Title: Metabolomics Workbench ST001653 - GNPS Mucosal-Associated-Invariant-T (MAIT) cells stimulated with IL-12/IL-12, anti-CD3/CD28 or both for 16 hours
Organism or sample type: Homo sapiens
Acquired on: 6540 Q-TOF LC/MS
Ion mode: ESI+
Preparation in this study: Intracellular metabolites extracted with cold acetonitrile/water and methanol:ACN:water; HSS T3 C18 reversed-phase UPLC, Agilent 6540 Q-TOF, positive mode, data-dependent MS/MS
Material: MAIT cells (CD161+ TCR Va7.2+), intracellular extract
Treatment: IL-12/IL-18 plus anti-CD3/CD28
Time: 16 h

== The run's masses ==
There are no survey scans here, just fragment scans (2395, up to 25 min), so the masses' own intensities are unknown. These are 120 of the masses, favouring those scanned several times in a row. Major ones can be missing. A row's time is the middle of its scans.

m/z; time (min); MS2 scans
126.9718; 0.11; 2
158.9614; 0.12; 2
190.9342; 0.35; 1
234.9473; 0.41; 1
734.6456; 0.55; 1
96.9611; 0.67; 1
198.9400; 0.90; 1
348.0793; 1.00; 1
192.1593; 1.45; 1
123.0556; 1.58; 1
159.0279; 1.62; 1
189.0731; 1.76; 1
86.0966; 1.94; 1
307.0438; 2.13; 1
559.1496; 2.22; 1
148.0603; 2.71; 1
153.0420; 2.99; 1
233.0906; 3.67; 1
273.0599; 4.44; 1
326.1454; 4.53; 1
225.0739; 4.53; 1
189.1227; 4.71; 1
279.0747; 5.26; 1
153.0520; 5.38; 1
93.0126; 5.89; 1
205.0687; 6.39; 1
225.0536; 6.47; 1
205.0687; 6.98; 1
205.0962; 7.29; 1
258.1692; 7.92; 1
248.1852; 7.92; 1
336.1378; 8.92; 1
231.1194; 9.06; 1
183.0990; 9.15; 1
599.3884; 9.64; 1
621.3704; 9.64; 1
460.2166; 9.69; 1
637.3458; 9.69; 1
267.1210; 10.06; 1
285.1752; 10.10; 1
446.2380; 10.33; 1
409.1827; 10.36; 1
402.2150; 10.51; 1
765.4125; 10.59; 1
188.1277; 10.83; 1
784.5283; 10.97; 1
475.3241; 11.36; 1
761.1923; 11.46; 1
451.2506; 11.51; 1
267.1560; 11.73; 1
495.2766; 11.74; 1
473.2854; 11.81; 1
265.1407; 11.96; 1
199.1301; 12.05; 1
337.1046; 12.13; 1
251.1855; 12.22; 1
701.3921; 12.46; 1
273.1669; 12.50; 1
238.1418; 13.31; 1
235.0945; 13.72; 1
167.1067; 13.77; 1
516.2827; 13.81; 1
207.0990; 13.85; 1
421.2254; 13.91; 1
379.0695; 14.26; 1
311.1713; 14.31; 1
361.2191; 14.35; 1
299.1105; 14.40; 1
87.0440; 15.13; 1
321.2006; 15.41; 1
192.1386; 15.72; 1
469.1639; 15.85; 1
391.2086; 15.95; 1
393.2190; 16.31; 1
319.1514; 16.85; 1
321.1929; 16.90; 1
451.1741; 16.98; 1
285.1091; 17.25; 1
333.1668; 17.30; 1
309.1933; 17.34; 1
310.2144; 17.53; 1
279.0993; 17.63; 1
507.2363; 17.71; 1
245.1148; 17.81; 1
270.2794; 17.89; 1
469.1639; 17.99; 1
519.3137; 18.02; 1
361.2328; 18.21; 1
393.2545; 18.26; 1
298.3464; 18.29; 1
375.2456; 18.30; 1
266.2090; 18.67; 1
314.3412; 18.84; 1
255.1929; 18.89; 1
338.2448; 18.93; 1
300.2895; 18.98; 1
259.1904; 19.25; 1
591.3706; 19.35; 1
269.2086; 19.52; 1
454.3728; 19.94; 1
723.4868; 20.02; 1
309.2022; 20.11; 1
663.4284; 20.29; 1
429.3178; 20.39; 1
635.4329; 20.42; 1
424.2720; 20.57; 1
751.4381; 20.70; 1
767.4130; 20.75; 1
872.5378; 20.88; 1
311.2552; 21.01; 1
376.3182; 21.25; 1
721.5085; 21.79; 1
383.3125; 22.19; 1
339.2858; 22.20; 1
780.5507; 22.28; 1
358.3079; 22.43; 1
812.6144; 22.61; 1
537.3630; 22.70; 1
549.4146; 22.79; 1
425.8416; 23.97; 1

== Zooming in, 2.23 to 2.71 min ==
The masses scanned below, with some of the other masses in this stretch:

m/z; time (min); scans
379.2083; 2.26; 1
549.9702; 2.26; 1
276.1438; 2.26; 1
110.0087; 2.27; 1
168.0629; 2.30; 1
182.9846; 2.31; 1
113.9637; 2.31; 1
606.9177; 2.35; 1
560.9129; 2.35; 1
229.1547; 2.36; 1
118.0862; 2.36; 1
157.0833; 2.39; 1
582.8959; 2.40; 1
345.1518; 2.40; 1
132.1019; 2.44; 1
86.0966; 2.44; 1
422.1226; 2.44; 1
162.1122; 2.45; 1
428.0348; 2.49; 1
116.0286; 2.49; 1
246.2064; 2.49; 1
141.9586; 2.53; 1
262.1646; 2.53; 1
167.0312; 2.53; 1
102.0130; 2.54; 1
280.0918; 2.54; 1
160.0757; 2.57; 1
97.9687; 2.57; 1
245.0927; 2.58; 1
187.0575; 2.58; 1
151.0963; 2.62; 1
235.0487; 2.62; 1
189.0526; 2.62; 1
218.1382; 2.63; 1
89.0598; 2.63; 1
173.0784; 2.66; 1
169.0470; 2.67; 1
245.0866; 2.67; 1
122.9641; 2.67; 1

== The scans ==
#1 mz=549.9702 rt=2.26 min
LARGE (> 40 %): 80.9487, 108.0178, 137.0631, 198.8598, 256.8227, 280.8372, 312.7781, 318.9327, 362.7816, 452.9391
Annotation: Reads as inorganic or metal-containing ion. (p = 0.65)

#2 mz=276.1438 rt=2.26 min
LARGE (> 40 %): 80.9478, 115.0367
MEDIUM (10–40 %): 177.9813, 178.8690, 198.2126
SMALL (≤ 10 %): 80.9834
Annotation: Best ion formula, uncertain: C12H22NO6+. Another ion of the same compound would help confirm this. Some main peaks are unassigned, so the spectrum may be mixed.

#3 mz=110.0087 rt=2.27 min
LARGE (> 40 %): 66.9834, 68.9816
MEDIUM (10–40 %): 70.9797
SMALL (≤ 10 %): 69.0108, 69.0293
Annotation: Reads as inorganic or metal-containing ion. (p = 0.65)

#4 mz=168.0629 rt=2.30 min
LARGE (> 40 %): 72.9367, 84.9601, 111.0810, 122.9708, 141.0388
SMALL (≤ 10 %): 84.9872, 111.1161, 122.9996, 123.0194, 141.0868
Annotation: Composition C6H11NNaO3+; not identified further. Another ion of the same compound would help confirm this. Some main peaks are unassigned, so the spectrum may be mixed.

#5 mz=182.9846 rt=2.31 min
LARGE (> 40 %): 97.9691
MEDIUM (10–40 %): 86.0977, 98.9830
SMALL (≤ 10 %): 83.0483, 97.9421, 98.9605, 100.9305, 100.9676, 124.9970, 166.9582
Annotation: Reads as inorganic or metal-containing ion. (p = 0.80)

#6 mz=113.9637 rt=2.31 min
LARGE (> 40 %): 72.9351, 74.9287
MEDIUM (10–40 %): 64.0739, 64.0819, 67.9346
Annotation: Reads as inorganic or metal-containing ion. (p = 0.80)

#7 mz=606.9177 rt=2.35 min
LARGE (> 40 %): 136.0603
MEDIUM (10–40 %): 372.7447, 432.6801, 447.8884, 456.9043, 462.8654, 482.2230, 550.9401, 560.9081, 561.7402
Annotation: Reads as inorganic or metal-containing ion. (p = 0.65)

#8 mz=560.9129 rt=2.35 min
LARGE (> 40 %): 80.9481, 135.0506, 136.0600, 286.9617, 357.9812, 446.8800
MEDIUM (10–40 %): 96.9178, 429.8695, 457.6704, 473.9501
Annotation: Reads as inorganic or metal-containing ion. (p = 0.65)

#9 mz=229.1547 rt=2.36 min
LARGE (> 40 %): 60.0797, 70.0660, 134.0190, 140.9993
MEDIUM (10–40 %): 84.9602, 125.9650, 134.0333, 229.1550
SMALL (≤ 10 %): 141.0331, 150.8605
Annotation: Composition C11H21N2O3+; not identified further. A better scan would help confirm this. Some main peaks are unassigned, so the spectrum may be mixed.

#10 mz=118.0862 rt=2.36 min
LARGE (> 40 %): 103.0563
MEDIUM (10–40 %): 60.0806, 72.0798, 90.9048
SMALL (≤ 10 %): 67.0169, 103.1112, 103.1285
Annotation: Best ion formula, uncertain: C5H12NO2+. Some main peaks are unassigned, so the spectrum may be mixed.

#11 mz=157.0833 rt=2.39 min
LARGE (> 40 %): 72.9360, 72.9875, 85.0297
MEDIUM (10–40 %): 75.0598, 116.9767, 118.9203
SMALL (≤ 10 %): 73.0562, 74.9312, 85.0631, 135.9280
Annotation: Reads as inorganic or metal-containing ion. A better scan would help confirm this. (p = 0.74)

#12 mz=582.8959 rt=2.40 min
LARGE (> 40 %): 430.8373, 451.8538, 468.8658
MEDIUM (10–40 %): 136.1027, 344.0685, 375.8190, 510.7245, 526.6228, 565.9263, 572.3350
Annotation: Reads as inorganic or metal-containing ion. (p = 0.65)

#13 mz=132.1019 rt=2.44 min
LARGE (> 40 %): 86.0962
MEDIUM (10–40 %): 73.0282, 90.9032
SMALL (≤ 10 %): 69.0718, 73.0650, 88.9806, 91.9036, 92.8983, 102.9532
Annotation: Likely formula C6H13NO2 ([M+H]+, ion C6H14NO2+). (p = 0.93). Likely class: Carboxylic acids and derivatives.
Fragment ions: 73.0282 C3H5O2+; 73.0650 C4H9O+; 86.0962 C5H12N+
Possible structures for C6H13NO2 [M+H]+ (probability): Leucine, CC(C)CC(N)C(=O)O: 0.16; Norleucine, CCCCC(N)C(=O)O: 0.05; something else: 0.79

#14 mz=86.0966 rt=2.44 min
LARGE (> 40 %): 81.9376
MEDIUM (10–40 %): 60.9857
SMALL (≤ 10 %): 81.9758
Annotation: Composition C5H12N+; not identified further. A better scan would help confirm this. Some main peaks are unassigned, so the spectrum may be mixed.

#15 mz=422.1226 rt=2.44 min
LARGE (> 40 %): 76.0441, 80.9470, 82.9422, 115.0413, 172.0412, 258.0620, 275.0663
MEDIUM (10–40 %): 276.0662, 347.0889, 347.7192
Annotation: Neutral losses: C6H10O4 to 276.0662. No formula scored well. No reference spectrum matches.

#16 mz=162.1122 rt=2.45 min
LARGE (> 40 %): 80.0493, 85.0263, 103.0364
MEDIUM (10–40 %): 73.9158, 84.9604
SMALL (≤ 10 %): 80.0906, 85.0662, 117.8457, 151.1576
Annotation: Composition C7H16NO3+; not identified further. Some main peaks are unassigned, so the spectrum may be mixed.

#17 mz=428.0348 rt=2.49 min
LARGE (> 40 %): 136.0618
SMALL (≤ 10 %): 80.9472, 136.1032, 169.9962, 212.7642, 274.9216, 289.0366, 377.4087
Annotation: Tentatively Adenosine 3',5'-diphosphate, Nc1ncnc2c1ncn2C1OC(COP(=O)(O)O)C(OP(=O)(O)O)C1O or a related isomer (C10H15N5O10P2, [M+H]+). (p = 0.69). Likely class: Purine nucleotides.
Fragment ions: 136.0618 C5H6N5+
Possible structures for C10H15N5O10P2 [M+H]+ (probability): Adenosine 3',5'-diphosphate, Nc1ncnc2c1ncn2C1OC(COP(=O)(O)O)C(OP(=O)(O)O)C1O: 0.34; Adenosine 5'-diphosphate, Nc1ncnc2c1ncn2C1OC(COP(=O)(O)OP(=O)(O)O)C(O)C1O: 0.04; adenosine-2'-5'-diphosphate, Nc1ncnc2c1ncn2C1OC(COP(=O)(O)O)C(O)C1OP(=O)(O)O: 0.03; something else: 0.59

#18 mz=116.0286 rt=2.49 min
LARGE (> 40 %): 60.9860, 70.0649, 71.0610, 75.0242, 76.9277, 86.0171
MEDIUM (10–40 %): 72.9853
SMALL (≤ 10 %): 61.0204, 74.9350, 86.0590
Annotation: Neutral losses: CH2O to 86.0171. No formula scored well. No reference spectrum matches.

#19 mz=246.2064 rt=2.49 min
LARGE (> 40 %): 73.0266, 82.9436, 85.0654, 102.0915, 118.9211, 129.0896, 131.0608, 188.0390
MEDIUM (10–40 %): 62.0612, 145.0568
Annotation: Best ion formula, uncertain: C13H28NO3+. A better scan would help confirm this. Some main peaks are unassigned, so the spectrum may be mixed.

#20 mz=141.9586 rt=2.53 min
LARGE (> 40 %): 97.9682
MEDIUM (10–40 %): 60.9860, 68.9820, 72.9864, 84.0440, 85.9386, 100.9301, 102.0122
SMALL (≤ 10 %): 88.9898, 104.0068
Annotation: Reads as inorganic or metal-containing ion. (p = 0.80)

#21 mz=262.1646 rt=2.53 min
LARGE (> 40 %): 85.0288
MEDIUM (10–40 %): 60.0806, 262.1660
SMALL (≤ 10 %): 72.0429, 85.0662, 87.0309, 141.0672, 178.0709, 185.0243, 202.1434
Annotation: Fragments are those of a acylcarnitine. Mass fits CAR 5:0;O, C12H23NO5, as [M+H]+.
Fragment ions: 60.0806 C3H10N+; 85.0288 C4H5O2+; 178.0709 C6H12NO5+; 202.1434 C10H20NO3+; 262.1660 C12H24NO5+ (precursor)

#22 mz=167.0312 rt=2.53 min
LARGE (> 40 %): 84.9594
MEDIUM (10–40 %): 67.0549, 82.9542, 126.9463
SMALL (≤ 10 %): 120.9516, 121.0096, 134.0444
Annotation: Reads as inorganic or metal-containing ion. (p = 0.65)

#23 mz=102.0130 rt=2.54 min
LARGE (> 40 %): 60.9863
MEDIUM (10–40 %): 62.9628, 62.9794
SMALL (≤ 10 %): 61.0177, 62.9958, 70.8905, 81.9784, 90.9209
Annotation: Reads as inorganic or metal-containing ion. A better scan would help confirm this. (p = 0.78)

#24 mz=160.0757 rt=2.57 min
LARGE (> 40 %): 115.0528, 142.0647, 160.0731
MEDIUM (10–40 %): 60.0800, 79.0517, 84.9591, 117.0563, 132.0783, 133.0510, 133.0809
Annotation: Likely formula C10H9NO ([M+H]+, ion C10H10NO+).

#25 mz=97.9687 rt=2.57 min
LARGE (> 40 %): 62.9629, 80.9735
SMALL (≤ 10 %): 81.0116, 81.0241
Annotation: Reads as inorganic or metal-containing ion. (p = 0.80)

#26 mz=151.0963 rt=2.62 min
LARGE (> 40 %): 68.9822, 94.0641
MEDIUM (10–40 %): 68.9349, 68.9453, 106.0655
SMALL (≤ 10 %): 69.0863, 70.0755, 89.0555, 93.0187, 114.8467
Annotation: Likely formula C6H14O4 ([M+H]+, ion C6H15O4+). Some main peaks are unassigned, so the spectrum may be mixed.

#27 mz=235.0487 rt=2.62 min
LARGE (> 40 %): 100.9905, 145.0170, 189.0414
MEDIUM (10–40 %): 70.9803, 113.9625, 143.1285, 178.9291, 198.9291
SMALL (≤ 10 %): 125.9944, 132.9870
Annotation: Likely calcium adduct ion: CaC7H15O6+. (p = 0.66)

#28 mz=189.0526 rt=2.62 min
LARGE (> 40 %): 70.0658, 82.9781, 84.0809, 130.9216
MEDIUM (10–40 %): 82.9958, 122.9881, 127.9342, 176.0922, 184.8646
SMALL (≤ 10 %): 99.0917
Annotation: Elutes with scan 26, and together they fit one molecule, C6H14O4, as [M+H]+ there and [M+K]+ here. From this scan alone: Fragments with one fitting formula: 84.0809 C5H10N+, 70.0658 C4H8N+. No formula scored well. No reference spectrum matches.

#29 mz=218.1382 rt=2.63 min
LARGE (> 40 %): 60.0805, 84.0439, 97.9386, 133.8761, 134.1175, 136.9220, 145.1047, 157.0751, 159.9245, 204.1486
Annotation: Best ion formula, uncertain: C10H20NO4+. Some main peaks are unassigned, so the spectrum may be mixed.

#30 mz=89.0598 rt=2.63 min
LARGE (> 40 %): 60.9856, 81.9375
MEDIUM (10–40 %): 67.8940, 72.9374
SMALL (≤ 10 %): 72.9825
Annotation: Likely formula C4H8O2 ([M+H]+, ion C4H9O2+). Some main peaks are unassigned, so the spectrum may be mixed.

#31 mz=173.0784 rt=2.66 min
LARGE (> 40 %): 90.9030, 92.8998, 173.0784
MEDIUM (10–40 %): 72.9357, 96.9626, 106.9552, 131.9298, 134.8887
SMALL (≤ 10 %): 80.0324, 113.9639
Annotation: Reads as inorganic or metal-containing ion. (p = 0.80)

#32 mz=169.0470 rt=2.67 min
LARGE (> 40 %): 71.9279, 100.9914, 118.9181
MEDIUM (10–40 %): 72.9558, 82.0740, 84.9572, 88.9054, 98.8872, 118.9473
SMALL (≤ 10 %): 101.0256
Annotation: Best ion formula, uncertain: C6H10NaO4+. A better scan would help confirm this. Some main peaks are unassigned, so the spectrum may be mixed.

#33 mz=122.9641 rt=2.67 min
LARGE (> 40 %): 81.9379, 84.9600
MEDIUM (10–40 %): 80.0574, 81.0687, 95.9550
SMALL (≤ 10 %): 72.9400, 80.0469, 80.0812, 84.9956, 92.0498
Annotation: Reads as inorganic or metal-containing ion. (p = 0.80)

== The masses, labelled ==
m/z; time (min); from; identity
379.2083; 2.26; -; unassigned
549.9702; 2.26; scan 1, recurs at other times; probably an inorganic or metal-containing ion (perhaps background, or a peak's tail)
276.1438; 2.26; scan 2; tentatively C12H22NO6+ (the spectrum may be mixed)
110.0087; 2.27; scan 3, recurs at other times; probably an inorganic or metal-containing ion (perhaps background, or a peak's tail)
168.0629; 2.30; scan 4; probably C6H11NNaO3+ (the spectrum may be mixed)
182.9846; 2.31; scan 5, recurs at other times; probably an inorganic or metal-containing ion (perhaps background, or a peak's tail)
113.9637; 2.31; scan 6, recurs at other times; probably an inorganic or metal-containing ion (perhaps background, or a peak's tail)
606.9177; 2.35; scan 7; probably an inorganic or metal-containing ion
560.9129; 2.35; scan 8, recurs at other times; probably an inorganic or metal-containing ion (perhaps background, or a peak's tail)
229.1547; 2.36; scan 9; probably C11H21N2O3+ (the spectrum may be mixed)
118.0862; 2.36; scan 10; tentatively C5H12NO2+ (the spectrum may be mixed)
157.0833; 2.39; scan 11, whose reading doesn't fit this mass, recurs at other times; unassigned (perhaps background, or a peak's tail)
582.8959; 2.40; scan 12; probably an inorganic or metal-containing ion
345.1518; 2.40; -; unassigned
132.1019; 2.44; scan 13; probably C6H13NO2 [M+H]+
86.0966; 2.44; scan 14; probably C5H12N+ (the spectrum may be mixed)
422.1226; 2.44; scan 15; unassigned
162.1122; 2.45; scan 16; probably C7H16NO3+ (the spectrum may be mixed)
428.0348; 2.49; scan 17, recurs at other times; tentatively Adenosine 3',5'-diphosphate or an isomer, C10H15N5O10P2 [M+H]+ (perhaps background, or a peak's tail)
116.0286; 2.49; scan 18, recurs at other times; unassigned (perhaps background, or a peak's tail)
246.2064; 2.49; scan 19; tentatively C13H28NO3+ (the spectrum may be mixed)
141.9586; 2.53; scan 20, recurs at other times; probably an inorganic or metal-containing ion (perhaps background, or a peak's tail)
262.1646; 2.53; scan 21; CAR 5:0;O, C12H23NO5 [M+H]+
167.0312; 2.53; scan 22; probably an inorganic or metal-containing ion
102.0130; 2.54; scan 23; probably an inorganic or metal-containing ion
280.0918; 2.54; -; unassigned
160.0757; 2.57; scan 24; probably C10H9NO [M+H]+
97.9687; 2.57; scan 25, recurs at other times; probably an inorganic or metal-containing ion (perhaps background, or a peak's tail)
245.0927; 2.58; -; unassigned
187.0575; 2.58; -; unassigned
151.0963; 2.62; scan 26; probably C6H14O4 [M+H]+ (the spectrum may be mixed)
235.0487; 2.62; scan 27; probably a calcium adduct ion
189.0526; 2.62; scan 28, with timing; probably [M+K]+ of the molecule that gives 151.0963 (C6H14O4)
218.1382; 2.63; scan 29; tentatively C10H20NO4+ (the spectrum may be mixed)
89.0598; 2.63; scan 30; probably C4H8O2 [M+H]+ (the spectrum may be mixed)
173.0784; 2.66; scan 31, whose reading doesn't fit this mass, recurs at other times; unassigned (perhaps background, or a peak's tail)
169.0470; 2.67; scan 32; tentatively C6H10NaO4+ (the spectrum may be mixed)
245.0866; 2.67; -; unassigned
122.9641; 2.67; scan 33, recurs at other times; probably an inorganic or metal-containing ion (perhaps background, or a peak's tail)

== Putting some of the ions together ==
- At 2.62 min, 2 masses probably come from one molecule, C6H14O4: 151.0963 [M+H]+ and 189.0526 [M+K]+.